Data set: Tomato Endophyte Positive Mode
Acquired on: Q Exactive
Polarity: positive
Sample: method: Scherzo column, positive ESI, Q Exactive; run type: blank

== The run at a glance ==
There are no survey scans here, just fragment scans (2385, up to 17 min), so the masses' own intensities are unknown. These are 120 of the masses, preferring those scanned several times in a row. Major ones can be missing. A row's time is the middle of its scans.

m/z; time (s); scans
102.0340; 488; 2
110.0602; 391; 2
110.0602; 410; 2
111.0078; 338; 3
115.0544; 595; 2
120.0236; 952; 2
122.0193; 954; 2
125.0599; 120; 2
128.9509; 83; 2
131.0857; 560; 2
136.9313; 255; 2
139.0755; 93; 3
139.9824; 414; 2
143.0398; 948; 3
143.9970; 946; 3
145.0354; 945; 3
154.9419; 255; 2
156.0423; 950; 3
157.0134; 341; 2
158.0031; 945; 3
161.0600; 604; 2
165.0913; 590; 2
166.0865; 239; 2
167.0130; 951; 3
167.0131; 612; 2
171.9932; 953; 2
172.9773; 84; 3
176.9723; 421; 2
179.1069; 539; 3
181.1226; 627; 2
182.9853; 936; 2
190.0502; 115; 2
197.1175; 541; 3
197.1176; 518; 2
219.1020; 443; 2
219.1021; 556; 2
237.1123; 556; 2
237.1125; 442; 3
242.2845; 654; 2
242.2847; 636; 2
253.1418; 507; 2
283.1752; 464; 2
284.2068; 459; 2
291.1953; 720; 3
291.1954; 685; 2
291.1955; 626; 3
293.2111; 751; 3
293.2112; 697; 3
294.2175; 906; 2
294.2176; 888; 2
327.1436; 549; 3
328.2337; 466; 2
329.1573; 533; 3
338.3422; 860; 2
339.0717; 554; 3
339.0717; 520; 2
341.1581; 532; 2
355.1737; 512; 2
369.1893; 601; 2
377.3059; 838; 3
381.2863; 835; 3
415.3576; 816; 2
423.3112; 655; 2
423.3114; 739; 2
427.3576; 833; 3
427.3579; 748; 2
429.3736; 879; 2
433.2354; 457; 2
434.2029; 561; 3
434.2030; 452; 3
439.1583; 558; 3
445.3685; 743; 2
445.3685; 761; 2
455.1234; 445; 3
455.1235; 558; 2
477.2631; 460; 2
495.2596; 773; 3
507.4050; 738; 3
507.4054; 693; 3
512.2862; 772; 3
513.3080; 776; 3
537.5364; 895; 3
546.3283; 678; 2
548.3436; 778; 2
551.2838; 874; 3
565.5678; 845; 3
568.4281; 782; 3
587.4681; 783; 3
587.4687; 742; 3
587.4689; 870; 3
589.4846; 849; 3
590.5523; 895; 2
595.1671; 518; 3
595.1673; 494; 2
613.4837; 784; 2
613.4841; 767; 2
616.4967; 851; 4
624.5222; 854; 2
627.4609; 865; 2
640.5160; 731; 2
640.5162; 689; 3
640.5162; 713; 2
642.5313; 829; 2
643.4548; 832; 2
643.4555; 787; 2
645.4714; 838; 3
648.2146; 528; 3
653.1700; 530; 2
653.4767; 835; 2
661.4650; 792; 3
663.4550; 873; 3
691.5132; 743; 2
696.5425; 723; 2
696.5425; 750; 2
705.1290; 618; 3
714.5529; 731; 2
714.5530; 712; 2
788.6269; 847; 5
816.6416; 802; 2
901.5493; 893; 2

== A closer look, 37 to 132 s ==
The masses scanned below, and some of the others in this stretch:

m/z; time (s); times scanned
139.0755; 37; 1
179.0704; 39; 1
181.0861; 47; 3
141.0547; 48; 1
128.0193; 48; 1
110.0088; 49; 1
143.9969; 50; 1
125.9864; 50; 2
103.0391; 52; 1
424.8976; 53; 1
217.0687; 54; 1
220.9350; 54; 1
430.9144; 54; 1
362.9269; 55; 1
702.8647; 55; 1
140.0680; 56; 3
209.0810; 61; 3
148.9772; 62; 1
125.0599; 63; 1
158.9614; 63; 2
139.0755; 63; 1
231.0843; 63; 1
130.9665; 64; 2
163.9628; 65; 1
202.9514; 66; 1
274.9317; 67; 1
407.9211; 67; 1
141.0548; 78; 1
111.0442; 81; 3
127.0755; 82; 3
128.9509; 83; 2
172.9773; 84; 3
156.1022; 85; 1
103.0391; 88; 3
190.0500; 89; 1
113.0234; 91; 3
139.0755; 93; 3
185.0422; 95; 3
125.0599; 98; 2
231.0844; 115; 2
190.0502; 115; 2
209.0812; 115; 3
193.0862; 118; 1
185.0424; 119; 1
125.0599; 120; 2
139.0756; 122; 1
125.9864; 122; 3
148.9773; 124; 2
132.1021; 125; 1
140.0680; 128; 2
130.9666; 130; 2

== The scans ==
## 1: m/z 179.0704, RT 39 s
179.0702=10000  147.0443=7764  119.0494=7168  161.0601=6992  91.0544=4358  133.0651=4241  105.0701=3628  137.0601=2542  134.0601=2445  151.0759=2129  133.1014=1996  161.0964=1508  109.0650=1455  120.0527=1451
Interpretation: Tentative: Coniferyl aldehyde (C10H10O3, [M+H]+), COc1cc(C=CC=O)ccc1O, or a close isomer. Belongs to Benzenoids > Phenols.
Assigned peaks:
  91.0544 C7H7+ loss of C3H4O3
  105.0701 C8H9+ loss of C2H2O3
  109.0650 C7H9O+ loss of C3H2O2
  119.0494 C8H7O+ loss of C2H4O2
  133.0651 C9H9O+ loss of CH2O2
  137.0601 C8H9O2+ loss of C2H2O
  147.0443 C9H7O2+ loss of CH4O
  151.0759 C9H11O2+ loss of CO
  161.0601 C10H9O2+ loss of H2O
  179.0702 precursor

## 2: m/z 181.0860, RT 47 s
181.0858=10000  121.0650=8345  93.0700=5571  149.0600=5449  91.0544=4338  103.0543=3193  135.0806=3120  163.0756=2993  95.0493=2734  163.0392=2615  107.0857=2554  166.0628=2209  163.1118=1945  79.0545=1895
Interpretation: Composition C10H13O3+; not identified further. Confidence 1.00.
Assigned peaks:
  79.0545 C6H7+
  91.0544 C7H7+ loss of C3H6O3
  93.0700 C7H9+ loss of C3H4O3
  95.0493 C6H7O+ loss of C4H6O2
  103.0543 C8H7+ loss of C2H6O3
  107.0857 C8H11+ loss of C2H2O3
  121.0650 C8H9O+ loss of C2H4O2
  135.0806 C9H11O+ loss of CH2O2
  149.0600 C9H9O2+ loss of CH4O
  163.0756 C10H11O2+ loss of H2O
  166.0628 C9H10O3+•
  181.0858 precursor

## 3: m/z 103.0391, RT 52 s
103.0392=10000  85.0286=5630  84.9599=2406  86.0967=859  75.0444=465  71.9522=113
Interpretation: Losses from the precursor: H2O to 85.0286. Small ions: 85.0286 C4H5O2+, 75.0444 C3H7O2+.

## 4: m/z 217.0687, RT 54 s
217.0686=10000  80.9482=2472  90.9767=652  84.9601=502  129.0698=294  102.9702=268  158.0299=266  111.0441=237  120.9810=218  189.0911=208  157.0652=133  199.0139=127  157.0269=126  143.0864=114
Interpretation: Reads as inorganic or metal-containing ion. A better scan would help confirm this. Confidence 0.78.

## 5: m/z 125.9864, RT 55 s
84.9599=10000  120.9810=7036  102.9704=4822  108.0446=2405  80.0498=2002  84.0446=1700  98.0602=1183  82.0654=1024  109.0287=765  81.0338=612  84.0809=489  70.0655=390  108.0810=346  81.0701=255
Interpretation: Probably not a sample metabolite as such: calcium adduct ion, CaC3H4NO2+. Confidence 0.65.

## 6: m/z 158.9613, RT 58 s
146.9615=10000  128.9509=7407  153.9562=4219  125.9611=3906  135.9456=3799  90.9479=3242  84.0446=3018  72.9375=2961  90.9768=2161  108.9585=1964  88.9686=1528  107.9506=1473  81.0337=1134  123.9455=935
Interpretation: Reads as inorganic or metal-containing ion. Confidence 0.80.

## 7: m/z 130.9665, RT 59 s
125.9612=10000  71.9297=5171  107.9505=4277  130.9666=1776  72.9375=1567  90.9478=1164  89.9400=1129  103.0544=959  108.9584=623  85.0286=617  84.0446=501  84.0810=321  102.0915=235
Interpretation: Reads as inorganic or metal-containing ion. Confidence 0.80.

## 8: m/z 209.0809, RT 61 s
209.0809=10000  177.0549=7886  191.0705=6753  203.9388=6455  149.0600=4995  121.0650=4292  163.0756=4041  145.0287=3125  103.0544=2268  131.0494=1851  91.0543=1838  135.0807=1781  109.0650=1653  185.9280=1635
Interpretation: Composition C11H13O4+; not identified further. Confidence 1.00.
Assigned peaks:
  91.0543 C7H7+
  103.0544 C8H7+
  109.0650 C7H9O+
  121.0650 C8H9O+ loss of C3H4O3
  131.0494 C9H7O+ loss of C2H6O3
  135.0807 C9H11O+ loss of C2H2O3
  145.0287 C9H5O2+
  149.0600 C9H9O2+ loss of C2H4O2
  163.0756 C10H11O2+ loss of CH2O2
  177.0549 C10H9O3+ loss of CH4O
  191.0705 C11H11O3+ loss of H2O
  209.0809 precursor
Candidates, with the chance of each:
  Sinapaldehyde, COc1cc(C=CC=O)cc(OC)c1O as [M+H]+, p=0.16
  Genipin, COC(=O)C1=COC(O)C2C(CO)=CCC12 as [M+H-H2O]+, p=0.09
  something else, p=0.75

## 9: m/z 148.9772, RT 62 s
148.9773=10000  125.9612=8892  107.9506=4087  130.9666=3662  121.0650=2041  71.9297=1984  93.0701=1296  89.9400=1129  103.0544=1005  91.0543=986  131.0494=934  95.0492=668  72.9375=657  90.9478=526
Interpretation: Probably not a sample metabolite as such: iron adduct ion, FeC2H7NO3+. Confidence 0.97.

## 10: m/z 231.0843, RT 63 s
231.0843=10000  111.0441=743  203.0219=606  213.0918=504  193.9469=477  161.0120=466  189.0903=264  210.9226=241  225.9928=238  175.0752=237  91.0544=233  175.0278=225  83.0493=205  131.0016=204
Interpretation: Small ions: 91.0544 C7H7+.

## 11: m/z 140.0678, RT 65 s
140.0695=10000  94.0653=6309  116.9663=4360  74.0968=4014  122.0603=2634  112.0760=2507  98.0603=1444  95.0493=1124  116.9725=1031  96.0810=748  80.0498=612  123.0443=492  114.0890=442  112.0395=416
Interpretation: Small ions: 98.0603 C5H8NO+.

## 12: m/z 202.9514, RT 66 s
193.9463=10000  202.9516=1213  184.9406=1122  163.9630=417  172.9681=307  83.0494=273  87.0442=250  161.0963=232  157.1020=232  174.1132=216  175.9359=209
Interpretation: Reads as inorganic or metal-containing ion. Confidence 0.80.

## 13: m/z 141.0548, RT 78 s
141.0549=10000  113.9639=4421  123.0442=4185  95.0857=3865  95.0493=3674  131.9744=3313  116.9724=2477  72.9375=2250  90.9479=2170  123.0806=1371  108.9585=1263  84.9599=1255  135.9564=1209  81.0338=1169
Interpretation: Composition C7H9O3+; not identified further. Possibly formed in the source. Some main peaks are unassigned, so the spectrum may be mixed.

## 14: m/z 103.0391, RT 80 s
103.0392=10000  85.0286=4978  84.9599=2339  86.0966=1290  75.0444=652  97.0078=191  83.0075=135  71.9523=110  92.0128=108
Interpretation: Losses from the precursor: H2O to 85.0286, CO to 75.0444. Small ions: 85.0286 C4H5O2+, 75.0444 C3H7O2+.

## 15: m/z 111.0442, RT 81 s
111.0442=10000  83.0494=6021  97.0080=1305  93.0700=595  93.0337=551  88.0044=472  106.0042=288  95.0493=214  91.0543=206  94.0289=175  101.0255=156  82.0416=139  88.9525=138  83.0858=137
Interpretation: Likely formula C6H6O2 ([M+H]+, ion C6H7O2+). Confidence 0.82.
Assigned peaks:
  83.0494 C5H7O+ loss of CO
  93.0337 C6H5O+ loss of H2O
  111.0442 precursor
Candidates for C6H6O2 [M+H]+, with the chance of each:
  Hydroquinone, Oc1ccc(O)cc1, p=0.09
  Resorcinol, Oc1cccc(O)c1, p=0.06
  Catechol, Oc1ccccc1O, p=0.06
  5-Methylfurfural, Cc1ccc(C=O)o1, p=0.04
  something else, p=0.75

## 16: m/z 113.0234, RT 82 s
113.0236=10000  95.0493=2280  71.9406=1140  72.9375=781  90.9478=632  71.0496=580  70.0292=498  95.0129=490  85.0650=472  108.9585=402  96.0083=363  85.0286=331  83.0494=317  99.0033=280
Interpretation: Likely formula C5H4O3 ([M+H]+, ion C5H5O3+).

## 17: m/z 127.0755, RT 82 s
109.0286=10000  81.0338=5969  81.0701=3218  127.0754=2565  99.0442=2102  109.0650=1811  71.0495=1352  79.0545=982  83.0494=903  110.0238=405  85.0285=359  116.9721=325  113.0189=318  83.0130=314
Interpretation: Likely formula C7H10O2 ([M+H]+, ion C7H11O2+). Confidence 0.79.
Assigned peaks:
  71.0495 C4H7O+ loss of C3H4O
  79.0545 C6H7+ loss of CH4O2
  81.0338 C5H5O+ loss of C2H6O
  81.0701 C6H9+ loss of CH2O2
  83.0494 C5H7O+ loss of C2H4O
  99.0442 C5H7O2+ loss of C2H4
  109.0650 C7H9O+ loss of H2O
  127.0754 precursor
Candidates for C7H10O2 [M+H]+, with the chance of each:
  2-(Ethoxymethyl)furan, CCOCc1ccco1, p=0.09
  6-heptynoic acid, C#CCCCCC(=O)O, p=0.08
  3-propylcyclobutane-1,2-dione, CCCC1CC(=O)C1=O, p=0.03
  something else, p=0.80

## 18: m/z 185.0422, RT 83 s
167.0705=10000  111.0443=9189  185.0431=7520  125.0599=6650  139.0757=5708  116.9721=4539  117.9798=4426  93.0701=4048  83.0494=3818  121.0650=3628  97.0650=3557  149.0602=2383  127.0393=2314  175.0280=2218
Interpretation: Ion formula probably C6H10NaO5+. Some main peaks are unassigned, so the spectrum may be mixed.

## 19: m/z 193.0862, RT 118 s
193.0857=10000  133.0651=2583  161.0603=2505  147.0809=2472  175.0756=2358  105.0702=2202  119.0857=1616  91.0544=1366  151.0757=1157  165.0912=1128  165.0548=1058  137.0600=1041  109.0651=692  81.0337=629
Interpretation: Ion formula probably C11H13O3+. Another ion of the same compound would help confirm this. Confidence 0.89.
Assigned peaks:
  81.0337 C5H5O+
  91.0544 C7H7+
  105.0702 C8H9+ loss of C3H4O3
  109.0651 C7H9O+ loss of C4H4O2
  119.0857 C9H11+ loss of C2H2O3
  133.0651 C9H9O+ loss of C2H4O2
  137.0600 C8H9O2+ loss of C3H4O
  147.0809 C10H11O+ loss of CH2O2
  151.0757 C9H11O2+ loss of C2H2O
  161.0603 C10H9O2+ loss of CH4O
  165.0548 C9H9O3+ loss of C2H4
  165.0912 C10H13O2+ loss of CO
  175.0756 C11H11O2+ loss of H2O
  193.0857 precursor

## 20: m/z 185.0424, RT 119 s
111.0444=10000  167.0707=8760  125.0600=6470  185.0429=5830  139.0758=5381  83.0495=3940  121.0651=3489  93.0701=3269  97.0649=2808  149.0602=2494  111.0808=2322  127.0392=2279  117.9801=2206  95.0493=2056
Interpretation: Ion formula probably C6H10NaO5+. Some main peaks are unassigned, so the spectrum may be mixed.

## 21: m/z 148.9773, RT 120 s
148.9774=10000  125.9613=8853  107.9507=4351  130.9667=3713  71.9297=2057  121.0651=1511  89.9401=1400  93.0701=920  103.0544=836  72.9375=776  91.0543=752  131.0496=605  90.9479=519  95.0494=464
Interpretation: Probably not a sample metabolite as such: iron adduct ion, FeC2H7NO3+. Confidence 0.97.

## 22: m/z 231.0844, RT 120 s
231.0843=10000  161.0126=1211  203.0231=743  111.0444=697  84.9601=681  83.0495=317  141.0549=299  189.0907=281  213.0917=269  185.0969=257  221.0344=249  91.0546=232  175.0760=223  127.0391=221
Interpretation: Composition C8H16NaO6+; not identified further. A better scan would help confirm this.

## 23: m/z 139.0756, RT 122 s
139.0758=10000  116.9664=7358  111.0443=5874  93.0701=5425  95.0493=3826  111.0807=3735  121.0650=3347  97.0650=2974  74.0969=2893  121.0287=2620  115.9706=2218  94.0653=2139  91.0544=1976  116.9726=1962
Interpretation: Composition C8H11O2+; not identified further. Confidence 0.99.
Assigned peaks:
  91.0544 C7H7+ loss of CH4O2
  93.0701 C7H9+ loss of CH2O2
  95.0493 C6H7O+ loss of C2H4O
  97.0650 C6H9O+ loss of C2H2O
  111.0443 C6H7O2+ loss of C2H4
  111.0807 C7H11O+ loss of CO
  121.0650 C8H9O+ loss of H2O
  139.0758 precursor

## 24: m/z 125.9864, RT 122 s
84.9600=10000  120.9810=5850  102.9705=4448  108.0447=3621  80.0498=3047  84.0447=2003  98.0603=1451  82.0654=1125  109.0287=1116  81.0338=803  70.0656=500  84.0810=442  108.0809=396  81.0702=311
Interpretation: Probably not a sample metabolite as such: calcium adduct ion, CaC3H4NO2+. Confidence 0.65.

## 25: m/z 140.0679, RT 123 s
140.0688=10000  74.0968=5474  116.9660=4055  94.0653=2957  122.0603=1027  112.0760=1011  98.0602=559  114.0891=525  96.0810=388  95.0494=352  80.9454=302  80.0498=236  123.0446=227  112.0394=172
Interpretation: Reads as inorganic or metal-containing ion. A better scan would help confirm this. Confidence 0.76.

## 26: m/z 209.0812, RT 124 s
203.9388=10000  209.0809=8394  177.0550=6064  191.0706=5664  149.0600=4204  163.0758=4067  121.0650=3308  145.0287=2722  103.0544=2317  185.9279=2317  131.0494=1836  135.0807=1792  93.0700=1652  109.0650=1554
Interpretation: Composition C11H13O4+; not identified further. Confidence 1.00.
Assigned peaks:
  93.0700 C7H9+
  103.0544 C8H7+
  109.0650 C7H9O+
  121.0650 C8H9O+ loss of C3H4O3
  131.0494 C9H7O+ loss of C2H6O3
  135.0807 C9H11O+ loss of C2H2O3
  145.0287 C9H5O2+
  149.0600 C9H9O2+ loss of C2H4O2
  163.0758 C10H11O2+ loss of CH2O2
  177.0550 C10H9O3+ loss of CH4O
  191.0706 C11H11O3+ loss of H2O
  209.0809 precursor
Candidates, with the chance of each:
  Sinapaldehyde, COc1cc(C=CC=O)cc(OC)c1O as [M+H]+, p=0.16
  Genipin, COC(=O)C1=COC(O)C2C(CO)=CCC12 as [M+H-H2O]+, p=0.09
  something else, p=0.75

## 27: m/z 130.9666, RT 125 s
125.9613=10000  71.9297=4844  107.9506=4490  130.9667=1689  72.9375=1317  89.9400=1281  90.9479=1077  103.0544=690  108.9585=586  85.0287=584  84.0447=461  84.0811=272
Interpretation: Reads as inorganic or metal-containing ion. Confidence 0.80.

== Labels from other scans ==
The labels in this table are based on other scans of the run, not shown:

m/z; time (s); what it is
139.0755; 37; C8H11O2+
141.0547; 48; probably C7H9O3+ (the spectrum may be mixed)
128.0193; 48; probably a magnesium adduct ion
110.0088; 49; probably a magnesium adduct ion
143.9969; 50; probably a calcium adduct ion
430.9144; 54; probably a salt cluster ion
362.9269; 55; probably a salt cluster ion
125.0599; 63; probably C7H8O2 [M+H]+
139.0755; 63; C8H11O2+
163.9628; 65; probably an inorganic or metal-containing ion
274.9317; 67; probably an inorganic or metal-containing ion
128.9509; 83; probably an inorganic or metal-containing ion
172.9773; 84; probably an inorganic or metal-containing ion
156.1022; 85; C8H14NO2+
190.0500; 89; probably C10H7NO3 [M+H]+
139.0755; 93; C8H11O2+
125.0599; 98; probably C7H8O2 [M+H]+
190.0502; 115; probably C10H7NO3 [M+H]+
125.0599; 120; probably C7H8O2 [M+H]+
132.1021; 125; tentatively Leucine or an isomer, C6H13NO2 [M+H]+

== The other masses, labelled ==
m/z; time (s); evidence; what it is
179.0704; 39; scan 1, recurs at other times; tentatively Coniferyl aldehyde or an isomer, C10H10O3 [M+H]+ (perhaps background, or a peak's tail)
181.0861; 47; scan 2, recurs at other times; C10H13O3+ (perhaps background, or a peak's tail)
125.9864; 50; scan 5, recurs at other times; probably a calcium adduct ion (perhaps background, or a peak's tail)
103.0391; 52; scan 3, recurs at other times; unknown (perhaps background, or a peak's tail)
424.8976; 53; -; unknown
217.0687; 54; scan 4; probably an inorganic or metal-containing ion
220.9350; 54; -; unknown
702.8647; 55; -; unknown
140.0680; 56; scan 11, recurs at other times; unknown (perhaps background, or a peak's tail)
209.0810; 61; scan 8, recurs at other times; C11H13O4+ (perhaps background, or a peak's tail)
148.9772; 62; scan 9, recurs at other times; probably an iron adduct ion (perhaps background, or a peak's tail)
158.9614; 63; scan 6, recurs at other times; probably an inorganic or metal-containing ion (perhaps background, or a peak's tail)
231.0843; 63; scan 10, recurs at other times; unknown (perhaps background, or a peak's tail)
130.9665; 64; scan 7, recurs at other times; probably an inorganic or metal-containing ion (perhaps background, or a peak's tail)
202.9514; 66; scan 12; probably an inorganic or metal-containing ion
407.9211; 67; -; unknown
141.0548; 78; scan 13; probably C7H9O3+ (the spectrum may be mixed)
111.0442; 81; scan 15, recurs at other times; probably C6H6O2 [M+H]+ (perhaps background, or a peak's tail)
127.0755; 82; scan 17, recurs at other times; probably C7H10O2 [M+H]+ (perhaps background, or a peak's tail)
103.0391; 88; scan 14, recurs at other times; unknown (perhaps background, or a peak's tail)
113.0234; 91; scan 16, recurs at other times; probably C5H4O3 [M+H]+ (perhaps background, or a peak's tail)
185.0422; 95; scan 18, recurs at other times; tentatively C6H10NaO5+ (the spectrum may be mixed) (perhaps background, or a peak's tail)
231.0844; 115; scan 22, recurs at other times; probably C8H16NaO6+ (perhaps background, or a peak's tail)
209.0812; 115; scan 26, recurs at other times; C11H13O4+ (perhaps background, or a peak's tail)
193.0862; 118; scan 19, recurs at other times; tentatively C11H13O3+ (perhaps background, or a peak's tail)
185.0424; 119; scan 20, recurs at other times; tentatively C6H10NaO5+ (the spectrum may be mixed) (perhaps background, or a peak's tail)
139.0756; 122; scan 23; C8H11O2+
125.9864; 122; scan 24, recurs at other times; probably a calcium adduct ion (perhaps background, or a peak's tail)
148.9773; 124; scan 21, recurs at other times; probably an iron adduct ion (perhaps background, or a peak's tail)
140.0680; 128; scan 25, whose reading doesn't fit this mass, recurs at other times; unknown (perhaps background, or a peak's tail)
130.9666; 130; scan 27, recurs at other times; probably an inorganic or metal-containing ion (perhaps background, or a peak's tail)